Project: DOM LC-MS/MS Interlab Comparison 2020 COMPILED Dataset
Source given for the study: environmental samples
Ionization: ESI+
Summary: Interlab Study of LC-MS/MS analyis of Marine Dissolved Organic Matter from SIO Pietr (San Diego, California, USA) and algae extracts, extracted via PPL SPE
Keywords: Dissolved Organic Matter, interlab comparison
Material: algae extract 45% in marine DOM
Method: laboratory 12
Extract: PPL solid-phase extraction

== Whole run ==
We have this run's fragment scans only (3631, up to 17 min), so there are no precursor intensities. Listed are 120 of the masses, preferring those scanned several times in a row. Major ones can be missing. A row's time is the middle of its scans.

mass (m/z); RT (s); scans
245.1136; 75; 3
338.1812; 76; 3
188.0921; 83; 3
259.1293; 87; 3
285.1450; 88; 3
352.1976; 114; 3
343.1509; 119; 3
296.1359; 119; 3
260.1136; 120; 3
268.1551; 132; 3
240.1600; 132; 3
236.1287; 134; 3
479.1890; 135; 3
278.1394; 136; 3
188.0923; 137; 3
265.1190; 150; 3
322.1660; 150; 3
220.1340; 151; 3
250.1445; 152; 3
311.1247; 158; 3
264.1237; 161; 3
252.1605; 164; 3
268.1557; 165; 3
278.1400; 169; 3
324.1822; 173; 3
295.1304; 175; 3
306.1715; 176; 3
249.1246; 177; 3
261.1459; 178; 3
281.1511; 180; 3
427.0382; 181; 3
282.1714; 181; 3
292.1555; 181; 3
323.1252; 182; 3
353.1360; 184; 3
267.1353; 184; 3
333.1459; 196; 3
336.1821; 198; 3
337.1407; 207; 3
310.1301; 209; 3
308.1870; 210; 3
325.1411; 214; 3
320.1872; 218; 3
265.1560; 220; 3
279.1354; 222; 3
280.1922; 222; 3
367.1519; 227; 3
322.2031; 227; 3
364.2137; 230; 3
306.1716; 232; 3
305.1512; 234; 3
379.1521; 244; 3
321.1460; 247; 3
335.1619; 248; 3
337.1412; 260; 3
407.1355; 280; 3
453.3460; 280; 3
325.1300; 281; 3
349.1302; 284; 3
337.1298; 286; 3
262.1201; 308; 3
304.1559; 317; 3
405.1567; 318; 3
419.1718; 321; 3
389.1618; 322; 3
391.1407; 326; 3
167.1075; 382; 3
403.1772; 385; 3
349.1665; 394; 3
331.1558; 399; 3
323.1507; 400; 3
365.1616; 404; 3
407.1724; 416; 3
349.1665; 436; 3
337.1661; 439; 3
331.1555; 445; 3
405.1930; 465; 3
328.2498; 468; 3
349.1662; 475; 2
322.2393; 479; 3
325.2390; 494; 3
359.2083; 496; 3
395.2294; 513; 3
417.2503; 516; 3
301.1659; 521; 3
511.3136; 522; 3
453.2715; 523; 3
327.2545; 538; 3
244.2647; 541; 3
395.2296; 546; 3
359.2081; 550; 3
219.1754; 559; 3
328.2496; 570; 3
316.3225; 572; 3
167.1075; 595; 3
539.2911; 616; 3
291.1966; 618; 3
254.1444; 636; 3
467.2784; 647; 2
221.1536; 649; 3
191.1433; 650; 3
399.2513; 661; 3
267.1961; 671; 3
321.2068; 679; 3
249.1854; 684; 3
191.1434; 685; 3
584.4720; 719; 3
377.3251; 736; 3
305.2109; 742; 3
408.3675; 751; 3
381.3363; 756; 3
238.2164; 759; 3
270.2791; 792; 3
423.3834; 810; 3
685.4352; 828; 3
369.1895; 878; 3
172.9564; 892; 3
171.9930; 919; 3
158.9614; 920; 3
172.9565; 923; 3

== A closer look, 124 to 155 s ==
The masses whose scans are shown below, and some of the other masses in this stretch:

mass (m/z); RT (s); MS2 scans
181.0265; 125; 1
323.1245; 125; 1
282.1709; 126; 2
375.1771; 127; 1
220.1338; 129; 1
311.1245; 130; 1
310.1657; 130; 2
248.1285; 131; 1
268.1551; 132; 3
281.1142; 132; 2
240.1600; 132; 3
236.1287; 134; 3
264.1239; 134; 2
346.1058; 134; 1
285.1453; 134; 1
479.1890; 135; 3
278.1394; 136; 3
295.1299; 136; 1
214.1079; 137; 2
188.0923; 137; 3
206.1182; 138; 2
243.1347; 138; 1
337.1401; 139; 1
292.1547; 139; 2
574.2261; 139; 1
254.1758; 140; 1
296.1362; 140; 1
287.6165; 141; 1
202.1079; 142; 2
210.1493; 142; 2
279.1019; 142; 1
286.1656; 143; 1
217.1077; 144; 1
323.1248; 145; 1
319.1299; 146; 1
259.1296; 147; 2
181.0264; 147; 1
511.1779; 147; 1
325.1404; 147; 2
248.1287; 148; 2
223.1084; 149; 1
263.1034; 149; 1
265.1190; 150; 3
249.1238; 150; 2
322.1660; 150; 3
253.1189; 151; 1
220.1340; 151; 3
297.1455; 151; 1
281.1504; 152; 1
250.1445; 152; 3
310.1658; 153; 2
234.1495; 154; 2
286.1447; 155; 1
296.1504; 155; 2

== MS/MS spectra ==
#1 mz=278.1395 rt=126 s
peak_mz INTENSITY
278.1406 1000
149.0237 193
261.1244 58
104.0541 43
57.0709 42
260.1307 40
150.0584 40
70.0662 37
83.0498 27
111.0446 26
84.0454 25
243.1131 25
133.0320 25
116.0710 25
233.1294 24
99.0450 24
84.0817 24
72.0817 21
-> Likely formula C15H19NO4 ([M+H]+, ion C15H20NO4+).
Peak assignments: 278.1406 precursor | 260.1307 C15H18NO3+ | 149.0237 C8H5O3+ | 116.0710 C5H10NO2+ | 111.0446 C6H7O2+ | 99.0450 C5H7O2+ | 84.0817 C5H10N+ | 84.0454 C4H6NO+ | 83.0498 C5H7O+ | 72.0817 C4H10N+ | 70.0662 C4H8N+ | 57.0709 C4H9+

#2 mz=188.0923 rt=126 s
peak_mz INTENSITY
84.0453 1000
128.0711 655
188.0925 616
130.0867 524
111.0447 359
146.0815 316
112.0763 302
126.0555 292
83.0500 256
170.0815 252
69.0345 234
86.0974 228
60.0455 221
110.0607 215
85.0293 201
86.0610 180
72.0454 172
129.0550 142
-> Ion formula C8H14NO4+; adduct and structure open.
Peak assignments: 188.0925 precursor | 170.0815 C8H12NO3+ | 146.0815 C6H12NO3+ | 130.0867 C6H12NO2+ | 129.0550 C6H9O3+ | 128.0711 C6H10NO2+ | 126.0555 C6H8NO2+ | 112.0763 C6H10NO+ | 111.0447 C6H7O2+ | 110.0607 C6H8NO+ | 86.0974 C5H12N+ | 86.0610 C4H8NO+ | 85.0293 C4H5O2+ | 84.0453 C4H6NO+ | 83.0500 C5H7O+ | 72.0454 C3H6NO+ | 69.0345 C4H5O+ | 60.0455 C2H6NO+

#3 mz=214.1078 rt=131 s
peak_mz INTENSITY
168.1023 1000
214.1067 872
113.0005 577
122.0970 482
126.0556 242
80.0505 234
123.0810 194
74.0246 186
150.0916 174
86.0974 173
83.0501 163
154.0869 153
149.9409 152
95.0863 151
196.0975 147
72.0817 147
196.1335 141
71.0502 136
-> Neutral losses: H2O to 196.0975, CH2O2 to 168.1023, C2H4O2 to 154.0869, CH2O2 + H2O to 150.0916. Small ions: 122.0970 C8H12N+, 95.0863 C7H11+, 86.0974 C5H12N+, 83.0501 C5H7O+, 80.0505 C5H6N+, 74.0246 C2H4NO2+, 72.0817 C4H10N+, 71.0502 C4H7O+. Possible markers: 86.0974 (leucine or isoleucine immonium). Formula: undetermined. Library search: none.

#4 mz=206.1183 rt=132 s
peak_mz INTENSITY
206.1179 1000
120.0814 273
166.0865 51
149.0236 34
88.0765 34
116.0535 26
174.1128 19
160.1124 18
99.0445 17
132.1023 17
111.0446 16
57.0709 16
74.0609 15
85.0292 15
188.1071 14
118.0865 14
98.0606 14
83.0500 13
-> Ion formula C12H16NO2+; adduct and structure open.
Peak assignments: 206.1179 precursor | 188.1071 C12H14NO+ | 166.0865 C9H12NO2+ | 160.1124 C11H14N+ | 120.0814 C8H10N+ | 118.0865 C5H12NO2+ | 111.0446 C6H7O2+ | 99.0445 C5H7O2+ | 98.0606 C5H8NO+ | 88.0765 C4H10NO+ | 85.0292 C4H5O2+ | 83.0500 C5H7O+ | 74.0609 C3H8NO+ | 57.0709 C4H9+

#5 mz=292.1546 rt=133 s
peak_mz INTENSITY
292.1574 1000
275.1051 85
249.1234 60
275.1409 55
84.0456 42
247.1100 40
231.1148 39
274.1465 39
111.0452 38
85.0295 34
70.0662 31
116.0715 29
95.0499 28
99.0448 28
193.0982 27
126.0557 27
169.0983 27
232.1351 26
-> Ion formula C16H22NO4+; adduct and structure open. A better scan would help confirm this.
Peak assignments: 292.1574 precursor | 274.1465 C16H20NO3+ | 232.1351 C14H18NO2+ | 126.0557 C6H8NO2+ | 116.0715 C5H10NO2+ | 111.0452 C6H7O2+ | 99.0448 C5H7O2+ | 95.0499 C6H7O+ | 85.0295 C4H5O2+ | 84.0456 C4H6NO+ | 70.0662 C4H8N+
Possible structures for C16H21NO4 [M+H]+ (probability): 0.16 O=C1CC2CC3C(=O)C4(O)N5CCCC13C4(C2)C(O)CC5 | 0.06 O=C1C=C2C(O)(CCCN3CCC4=CCC(O)CC423)CO1 | 0.78 not listed

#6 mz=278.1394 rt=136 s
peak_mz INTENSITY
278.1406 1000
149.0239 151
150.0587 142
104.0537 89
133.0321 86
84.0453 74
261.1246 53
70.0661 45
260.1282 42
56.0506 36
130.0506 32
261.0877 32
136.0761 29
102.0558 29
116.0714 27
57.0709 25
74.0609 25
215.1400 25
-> Tentative composition C15H20NO4+.
Peak assignments: 278.1406 precursor | 260.1282 C15H18NO3+ | 149.0239 C8H5O3+ | 136.0761 C8H10NO+ | 130.0506 C5H8NO3+ | 116.0714 C5H10NO2+ | 102.0558 C4H8NO2+ | 84.0453 C4H6NO+ | 74.0609 C3H8NO+ | 70.0661 C4H8N+ | 57.0709 C4H9+ | 56.0506 C3H6N+

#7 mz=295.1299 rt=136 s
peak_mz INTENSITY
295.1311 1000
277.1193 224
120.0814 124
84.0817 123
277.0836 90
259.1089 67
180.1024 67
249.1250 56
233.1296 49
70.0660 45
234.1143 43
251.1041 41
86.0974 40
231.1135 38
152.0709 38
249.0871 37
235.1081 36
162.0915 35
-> Likely formula C14H18N2O5 ([M+H]+, ion C14H19N2O5+).
Peak assignments: 295.1311 precursor | 277.1193 C14H17N2O4+ | 259.1089 C14H15N2O3+ | 251.1041 C12H15N2O4+ | 249.1250 C13H17N2O3+ | 249.0871 C12H13N2O4+ | 235.1081 C12H15N2O3+ | 234.1143 C13H16NO3+ | 233.1296 C13H17N2O2+ | 231.1135 C13H15N2O2+ | 180.1024 C10H14NO2+ | 162.0915 C10H12NO+ | 152.0709 C8H10NO2+ | 120.0814 C8H10N+ | 86.0974 C5H12N+ | 84.0817 C5H10N+ | 70.0660 C4H8N+
Possible structures for C14H18N2O5 [M+H]+ (probability): 0.16 Glutamylphenylalanine, NC(CCC(=O)NC(Cc1ccccc1)C(=O)O)C(=O)O | 0.04 NC(CCC(=O)O)C(=O)OC(=O)C(N)Cc1ccccc1 | 0.04 Aspartame, COC(=O)C(Cc1ccccc1)NC(=O)C(N)CC(=O)O | 0.76 not listed

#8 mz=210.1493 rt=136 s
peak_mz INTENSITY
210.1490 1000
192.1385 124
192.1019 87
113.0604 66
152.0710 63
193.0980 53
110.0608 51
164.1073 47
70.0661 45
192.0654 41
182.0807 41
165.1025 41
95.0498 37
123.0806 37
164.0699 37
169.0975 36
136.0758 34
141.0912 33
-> Likely formula C12H19NO2 ([M+H]+, ion C12H20NO2+).
Peak assignments: 210.1490 precursor | 192.1385 C12H18NO+ | 164.1073 C10H14NO+ | 152.0710 C8H10NO2+ | 141.0912 C8H13O2+ | 136.0758 C8H10NO+ | 113.0604 C6H9O2+ | 110.0608 C6H8NO+ | 95.0498 C6H7O+ | 70.0661 C4H8N+
Possible structures for C12H19NO2 [M+H]+ (probability): 0.25 Bamethan, CCCCNCC(O)c1ccc(O)cc1 | 0.04 2-butanoyl-3-imino-5,5-dimethylcyclohexan-1-one, CCCC(=O)C1C(=N)CC(C)(C)CC1=O | 0.71 not listed

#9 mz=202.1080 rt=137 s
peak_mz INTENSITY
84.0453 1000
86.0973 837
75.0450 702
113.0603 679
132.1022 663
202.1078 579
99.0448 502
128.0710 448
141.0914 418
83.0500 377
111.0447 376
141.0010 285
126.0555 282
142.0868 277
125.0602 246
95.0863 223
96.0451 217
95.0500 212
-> Ion formula C9H16NO4+; adduct and structure open.
Peak assignments: 202.1078 precursor | 142.0868 C7H12NO2+ | 141.0914 C8H13O2+ | 132.1022 C6H14NO2+ | 128.0710 C6H10NO2+ | 126.0555 C6H8NO2+ | 125.0602 C7H9O2+ | 113.0603 C6H9O2+ | 111.0447 C6H7O2+ | 99.0448 C5H7O2+ | 96.0451 C5H6NO+ | 95.0863 C7H11+ | 95.0500 C6H7O+ | 86.0973 C5H12N+ | 84.0453 C4H6NO+ | 83.0500 C5H7O+ | 75.0450 C3H7O2+

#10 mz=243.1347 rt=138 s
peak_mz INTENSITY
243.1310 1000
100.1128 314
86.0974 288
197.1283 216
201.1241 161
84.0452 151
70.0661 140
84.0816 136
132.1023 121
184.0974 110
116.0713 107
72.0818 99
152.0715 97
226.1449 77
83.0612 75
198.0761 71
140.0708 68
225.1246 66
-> Neutral losses: C2H2O to 201.1241, C2H7N to 198.0761, CH2O2 to 197.1283, C3H9NO2 to 152.0715. Small ions: 116.0713 C5H10NO2+, 100.1128 C6H14N+, 86.0974 C5H12N+, 84.0816 C5H10N+, 84.0452 C4H6NO+, 83.0612 C4H7N2+, 72.0818 C4H10N+, 70.0661 C4H8N+. Possible markers: 86.0974 (leucine or isoleucine immonium), 84.0816 (lysine or pipecolate immonium), 84.0452 (glutamate or glutamine fragment). Formula: undetermined. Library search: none.

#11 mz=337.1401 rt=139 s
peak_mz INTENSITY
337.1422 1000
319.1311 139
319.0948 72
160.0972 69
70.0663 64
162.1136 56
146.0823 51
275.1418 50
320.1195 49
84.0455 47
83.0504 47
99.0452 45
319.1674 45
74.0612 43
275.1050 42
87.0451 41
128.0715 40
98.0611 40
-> Likely formula C16H20N2O6 ([M+H]+, ion C16H21N2O6+).
Peak assignments: 337.1422 precursor | 319.1311 C16H19N2O5+ | 275.1418 C15H19N2O3+ | 275.1050 C14H15N2O4+ | 162.1136 C7H16NO3+ | 160.0972 C7H14NO3+ | 146.0823 C6H12NO3+ | 128.0715 C6H10NO2+ | 99.0452 C5H7O2+ | 98.0611 C5H8NO+ | 87.0451 C4H7O2+ | 84.0455 C4H6NO+ | 83.0504 C5H7O+ | 74.0612 C3H8NO+ | 70.0663 C4H8N+
Possible structures for C16H20N2O6 [M+H]+ (probability): 0.10 CCOC(=O)c1cccc(NC(=O)NC2COC3C(O)COC23)c1 | 0.06 CCOC(=O)c1cccc(NC(=O)OC2COC3C(N)COC23)c1 | 0.04 COC(=O)COC1COC2C(NC(=O)Nc3ccccc3)COC12 | 0.80 not listed

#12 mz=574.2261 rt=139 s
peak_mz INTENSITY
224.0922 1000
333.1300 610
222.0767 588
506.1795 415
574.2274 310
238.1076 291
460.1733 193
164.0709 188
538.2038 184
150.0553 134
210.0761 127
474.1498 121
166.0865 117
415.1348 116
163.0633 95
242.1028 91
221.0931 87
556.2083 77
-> [2M+NH4]+ of C10H18N2O5S; best candidate, uncertain: gamma-Glutamylmethionine, CSCCC(NC(=O)CCC(N)C(=O)O)C(=O)O. Another ion of the same compound would help confirm this.
Peak assignments: 574.2274 precursor | 538.2038 C20H36N5O8S2+ | 506.1795 C19H32N5O7S2+ | 415.1348 C13H27N4O7S2+ | 242.1028 C11H16NO5+ | 224.0922 C11H14NO4+ | 222.0767 C11H12NO4+ | 221.0931 C11H13N2O3+ | 166.0865 C9H12NO2+ | 164.0709 C9H10NO2+ | 150.0553 C8H8NO2+

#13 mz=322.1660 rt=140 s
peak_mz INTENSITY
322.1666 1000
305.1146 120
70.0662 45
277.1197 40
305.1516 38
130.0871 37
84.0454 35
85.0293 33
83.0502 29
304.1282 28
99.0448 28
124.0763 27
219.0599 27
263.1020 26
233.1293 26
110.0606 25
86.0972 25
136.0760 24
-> Tentative composition C17H24NO5+. This spectrum alone may not be enough to confirm it.
Peak assignments: 322.1666 precursor | 136.0760 C8H10NO+ | 130.0871 C6H12NO2+ | 124.0763 C7H10NO+ | 110.0606 C6H8NO+ | 99.0448 C5H7O2+ | 86.0972 C5H12N+ | 85.0293 C4H5O2+ | 84.0454 C4H6NO+ | 83.0502 C5H7O+ | 70.0662 C4H8N+

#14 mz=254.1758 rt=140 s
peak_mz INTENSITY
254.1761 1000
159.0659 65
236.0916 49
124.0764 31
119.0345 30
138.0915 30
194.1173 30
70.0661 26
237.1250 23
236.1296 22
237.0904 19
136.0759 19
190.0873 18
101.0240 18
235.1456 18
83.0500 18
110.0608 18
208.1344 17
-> Tentative composition C14H24NO3+.
Peak assignments: 254.1761 precursor | 208.1344 C12H18NO2+ | 138.0915 C8H12NO+ | 136.0759 C8H10NO+ | 124.0764 C7H10NO+ | 110.0608 C6H8NO+ | 101.0240 C4H5O3+ | 83.0500 C5H7O+ | 70.0661 C4H8N+

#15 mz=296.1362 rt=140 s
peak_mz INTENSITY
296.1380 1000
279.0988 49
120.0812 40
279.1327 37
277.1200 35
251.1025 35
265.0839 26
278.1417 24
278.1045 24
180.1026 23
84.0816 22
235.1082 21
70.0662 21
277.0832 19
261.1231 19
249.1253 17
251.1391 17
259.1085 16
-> Tentative composition C12H18N5O4+.
Peak assignments: 296.1380 precursor | 279.1327 C12H17N5O3+• | 277.1200 C12H15N5O3+• | 261.1231 C12H15N5O2+• | 259.1085 C12H13N5O2+• | 251.1391 C11H17N5O2+• | 251.1025 C10H13N5O3+• | 180.1026 C10H14NO2+ | 120.0812 C8H10N+ | 84.0816 C5H10N+ | 70.0662 C4H8N+

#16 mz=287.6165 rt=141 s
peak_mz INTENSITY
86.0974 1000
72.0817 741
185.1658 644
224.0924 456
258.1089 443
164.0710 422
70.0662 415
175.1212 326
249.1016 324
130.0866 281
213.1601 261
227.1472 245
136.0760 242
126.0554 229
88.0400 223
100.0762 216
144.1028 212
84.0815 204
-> Small ions: 86.0974 C5H12N+, 84.0815 C5H10N+, 72.0817 C4H10N+, 70.0662 C4H8N+. Possible markers: 86.0974 (leucine or isoleucine immonium), 84.0815 (lysine or pipecolate immonium), 70.0662 (proline immonium). Formula: undetermined. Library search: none.

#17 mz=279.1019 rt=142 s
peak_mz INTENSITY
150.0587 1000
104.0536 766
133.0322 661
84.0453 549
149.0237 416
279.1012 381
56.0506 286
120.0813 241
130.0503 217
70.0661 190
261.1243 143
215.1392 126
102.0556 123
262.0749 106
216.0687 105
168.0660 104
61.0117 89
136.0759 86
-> Level 3: C10H18N2O5S | [M+H]+ | gamma-Glutamylmethionine or isomer | CSCCC(N=C(O)CCC(N)C(=O)O)C(=O)O. Belongs to Carboxylic acids and derivatives.
Peak assignments: 279.1012 precursor | 262.0749 C10H16NO5S+ | 168.0660 C8H10NO3+ | 150.0587 C5H12NO2S+ | 133.0322 C5H9O2S+ | 130.0503 C5H8NO3+ | 104.0536 C4H10NS+ | 102.0556 C4H8NO2+ | 84.0453 C4H6NO+ | 61.0117 C2H5S+ | 56.0506 C3H6N+

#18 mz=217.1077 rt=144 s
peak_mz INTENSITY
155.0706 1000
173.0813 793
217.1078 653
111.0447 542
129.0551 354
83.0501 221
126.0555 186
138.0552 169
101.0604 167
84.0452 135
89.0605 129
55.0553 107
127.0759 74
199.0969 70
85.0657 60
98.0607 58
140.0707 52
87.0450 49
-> Tentatively Lactone G (AA-DEG), O=C1CCCCC(=O)OCCOCCO1 or a related isomer (C10H16O5, [M+H]+).
Peak assignments: 217.1078 precursor | 199.0969 C10H15O4+ | 173.0813 C8H13O4+ | 155.0706 C8H11O3+ | 129.0551 C6H9O3+ | 127.0759 C7H11O2+ | 111.0447 C6H7O2+ | 101.0604 C5H9O2+ | 89.0605 C4H9O2+ | 87.0450 C4H7O2+ | 85.0657 C5H9O+ | 83.0501 C5H7O+ | 55.0553 C4H7+
Possible structures for C10H16O5 [M+H]+ (probability): 0.40 Lactone G (AA-DEG), O=C1CCCCC(=O)OCCOCCO1 | 0.60 not listed

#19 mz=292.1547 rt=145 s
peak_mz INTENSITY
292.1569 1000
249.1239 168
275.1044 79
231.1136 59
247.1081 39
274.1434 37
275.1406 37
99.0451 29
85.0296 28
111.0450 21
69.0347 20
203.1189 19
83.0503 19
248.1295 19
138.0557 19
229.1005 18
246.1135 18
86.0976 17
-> Ion formula C16H22NO4+; adduct and structure open. A better scan would help confirm this.

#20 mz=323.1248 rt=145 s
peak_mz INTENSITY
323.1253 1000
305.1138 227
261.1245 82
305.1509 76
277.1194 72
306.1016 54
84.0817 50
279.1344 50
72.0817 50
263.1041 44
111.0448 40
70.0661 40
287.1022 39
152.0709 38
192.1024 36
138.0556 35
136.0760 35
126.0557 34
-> Tentative composition C15H19N2O6+.
Peak assignments: 323.1253 precursor | 305.1138 C15H17N2O5+ | 279.1344 C14H19N2O4+ | 277.1194 C14H17N2O4+ | 263.1041 C13H15N2O4+ | 261.1245 C14H17N2O3+ | 192.1024 C11H14NO2+ | 152.0709 C8H10NO2+ | 138.0556 C7H8NO2+ | 136.0760 C8H10NO+ | 126.0557 C6H8NO2+ | 111.0448 C6H7O2+ | 84.0817 C5H10N+ | 72.0817 C4H10N+ | 70.0661 C4H8N+
Possible structures for C15H18N2O6 [M+H]+ (probability): 0.11 Dietziamide B, CC=C1NC(=O)C(C(C2=C(O)C(=CC)NC2=O)C(O)CO)=C1O | 0.04 O=C(O)C1=NC(C(=O)O)CC(C=CN2CCCCC2C(=O)O)=C1 (in silico) | 0.85 not listed

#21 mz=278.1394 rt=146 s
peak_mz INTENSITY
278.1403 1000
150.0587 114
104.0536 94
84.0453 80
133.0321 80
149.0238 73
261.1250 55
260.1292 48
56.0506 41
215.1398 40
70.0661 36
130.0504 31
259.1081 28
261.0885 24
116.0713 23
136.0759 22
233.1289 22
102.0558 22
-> Tentative composition C15H20NO4+.
Peak assignments: 278.1403 precursor | 260.1292 C15H18NO3+ | 149.0238 C8H5O3+ | 136.0759 C8H10NO+ | 130.0504 C5H8NO3+ | 116.0713 C5H10NO2+ | 102.0558 C4H8NO2+ | 84.0453 C4H6NO+ | 70.0661 C4H8N+ | 56.0506 C3H6N+

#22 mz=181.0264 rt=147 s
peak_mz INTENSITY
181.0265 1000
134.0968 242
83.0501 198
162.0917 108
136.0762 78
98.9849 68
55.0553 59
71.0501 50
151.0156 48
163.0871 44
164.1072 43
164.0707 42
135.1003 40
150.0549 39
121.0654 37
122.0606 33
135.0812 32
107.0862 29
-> Tentative composition C5H10O5P+. This spectrum alone may not be enough to confirm it.

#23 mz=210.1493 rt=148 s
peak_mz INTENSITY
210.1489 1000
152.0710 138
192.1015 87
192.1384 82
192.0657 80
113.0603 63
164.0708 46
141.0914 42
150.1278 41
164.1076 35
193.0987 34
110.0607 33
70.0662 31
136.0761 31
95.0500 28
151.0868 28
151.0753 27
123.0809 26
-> Likely formula C12H19NO2 ([M+H]+, ion C12H20NO2+).
Peak assignments: 210.1489 precursor | 192.1384 C12H18NO+ | 164.1076 C10H14NO+ | 152.0710 C8H10NO2+ | 151.0753 C9H11O2+ | 150.1278 C10H16N+ | 141.0914 C8H13O2+ | 136.0761 C8H10NO+ | 113.0603 C6H9O2+ | 110.0607 C6H8NO+ | 95.0500 C6H7O+ | 70.0662 C4H8N+

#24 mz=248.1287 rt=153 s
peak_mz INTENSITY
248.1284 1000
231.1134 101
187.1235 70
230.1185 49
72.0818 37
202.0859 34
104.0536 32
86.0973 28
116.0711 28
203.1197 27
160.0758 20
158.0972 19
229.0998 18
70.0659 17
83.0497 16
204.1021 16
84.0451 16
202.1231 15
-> Tentative composition C14H18NO3+.
Peak assignments: 248.1284 precursor | 230.1185 C14H16NO2+ | 204.1021 C12H14NO2+ | 202.1231 C13H16NO+ | 160.0758 C10H10NO+ | 158.0972 C11H12N+ | 116.0711 C5H10NO2+ | 86.0973 C5H12N+ | 84.0451 C4H6NO+ | 83.0497 C5H7O+ | 72.0818 C4H10N+ | 70.0659 C4H8N+

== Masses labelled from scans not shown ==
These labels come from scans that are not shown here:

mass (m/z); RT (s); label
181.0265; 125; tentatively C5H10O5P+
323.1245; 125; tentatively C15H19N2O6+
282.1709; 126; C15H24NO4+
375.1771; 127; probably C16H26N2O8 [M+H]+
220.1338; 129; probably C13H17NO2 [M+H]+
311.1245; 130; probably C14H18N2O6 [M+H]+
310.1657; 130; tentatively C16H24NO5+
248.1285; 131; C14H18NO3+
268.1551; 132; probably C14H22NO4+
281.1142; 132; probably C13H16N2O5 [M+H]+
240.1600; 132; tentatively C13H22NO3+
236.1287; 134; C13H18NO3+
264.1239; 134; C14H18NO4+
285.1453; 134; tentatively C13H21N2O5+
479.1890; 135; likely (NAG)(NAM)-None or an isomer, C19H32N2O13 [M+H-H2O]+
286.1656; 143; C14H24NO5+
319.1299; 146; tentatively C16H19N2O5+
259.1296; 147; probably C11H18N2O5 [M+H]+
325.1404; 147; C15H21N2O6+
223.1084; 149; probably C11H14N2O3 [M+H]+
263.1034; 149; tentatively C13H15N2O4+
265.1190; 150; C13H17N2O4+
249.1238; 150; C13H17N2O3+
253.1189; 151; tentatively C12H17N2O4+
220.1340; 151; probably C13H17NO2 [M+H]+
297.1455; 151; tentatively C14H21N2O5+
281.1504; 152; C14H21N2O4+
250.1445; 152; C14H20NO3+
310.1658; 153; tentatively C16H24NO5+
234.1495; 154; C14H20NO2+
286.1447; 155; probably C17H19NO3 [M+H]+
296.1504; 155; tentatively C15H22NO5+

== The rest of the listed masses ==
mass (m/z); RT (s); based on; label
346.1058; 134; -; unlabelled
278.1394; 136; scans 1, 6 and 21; probably C15H19NO4 [M+H]+
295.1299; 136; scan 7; probably C14H18N2O5 [M+H]+
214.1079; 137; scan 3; unlabelled
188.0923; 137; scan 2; C8H14NO4+
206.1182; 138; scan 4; C12H16NO2+
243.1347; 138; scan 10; unlabelled
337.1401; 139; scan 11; probably C16H20N2O6 [M+H]+
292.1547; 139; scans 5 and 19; probably C16H22NO4+
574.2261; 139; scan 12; tentatively gamma-Glutamylmethionine, C10H18N2O5S [2M+NH4]+
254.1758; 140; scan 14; tentatively C14H24NO3+
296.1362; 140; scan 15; tentatively C12H18N5O4+
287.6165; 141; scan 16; unlabelled
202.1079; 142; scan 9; C9H16NO4+
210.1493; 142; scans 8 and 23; probably C12H19NO2 [M+H]+
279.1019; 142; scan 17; tentatively gamma-Glutamylmethionine or an isomer, C10H18N2O5S [M+H]+
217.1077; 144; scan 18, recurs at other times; tentatively Lactone G (AA-DEG) or an isomer, C10H16O5 [M+H]+, usually a lab contaminant (perhaps background, or a peak's tail)
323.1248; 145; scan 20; tentatively C15H19N2O6+
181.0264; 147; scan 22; tentatively C5H10O5P+
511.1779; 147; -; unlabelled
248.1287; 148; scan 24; tentatively C14H18NO3+
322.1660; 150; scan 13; tentatively C17H24NO5+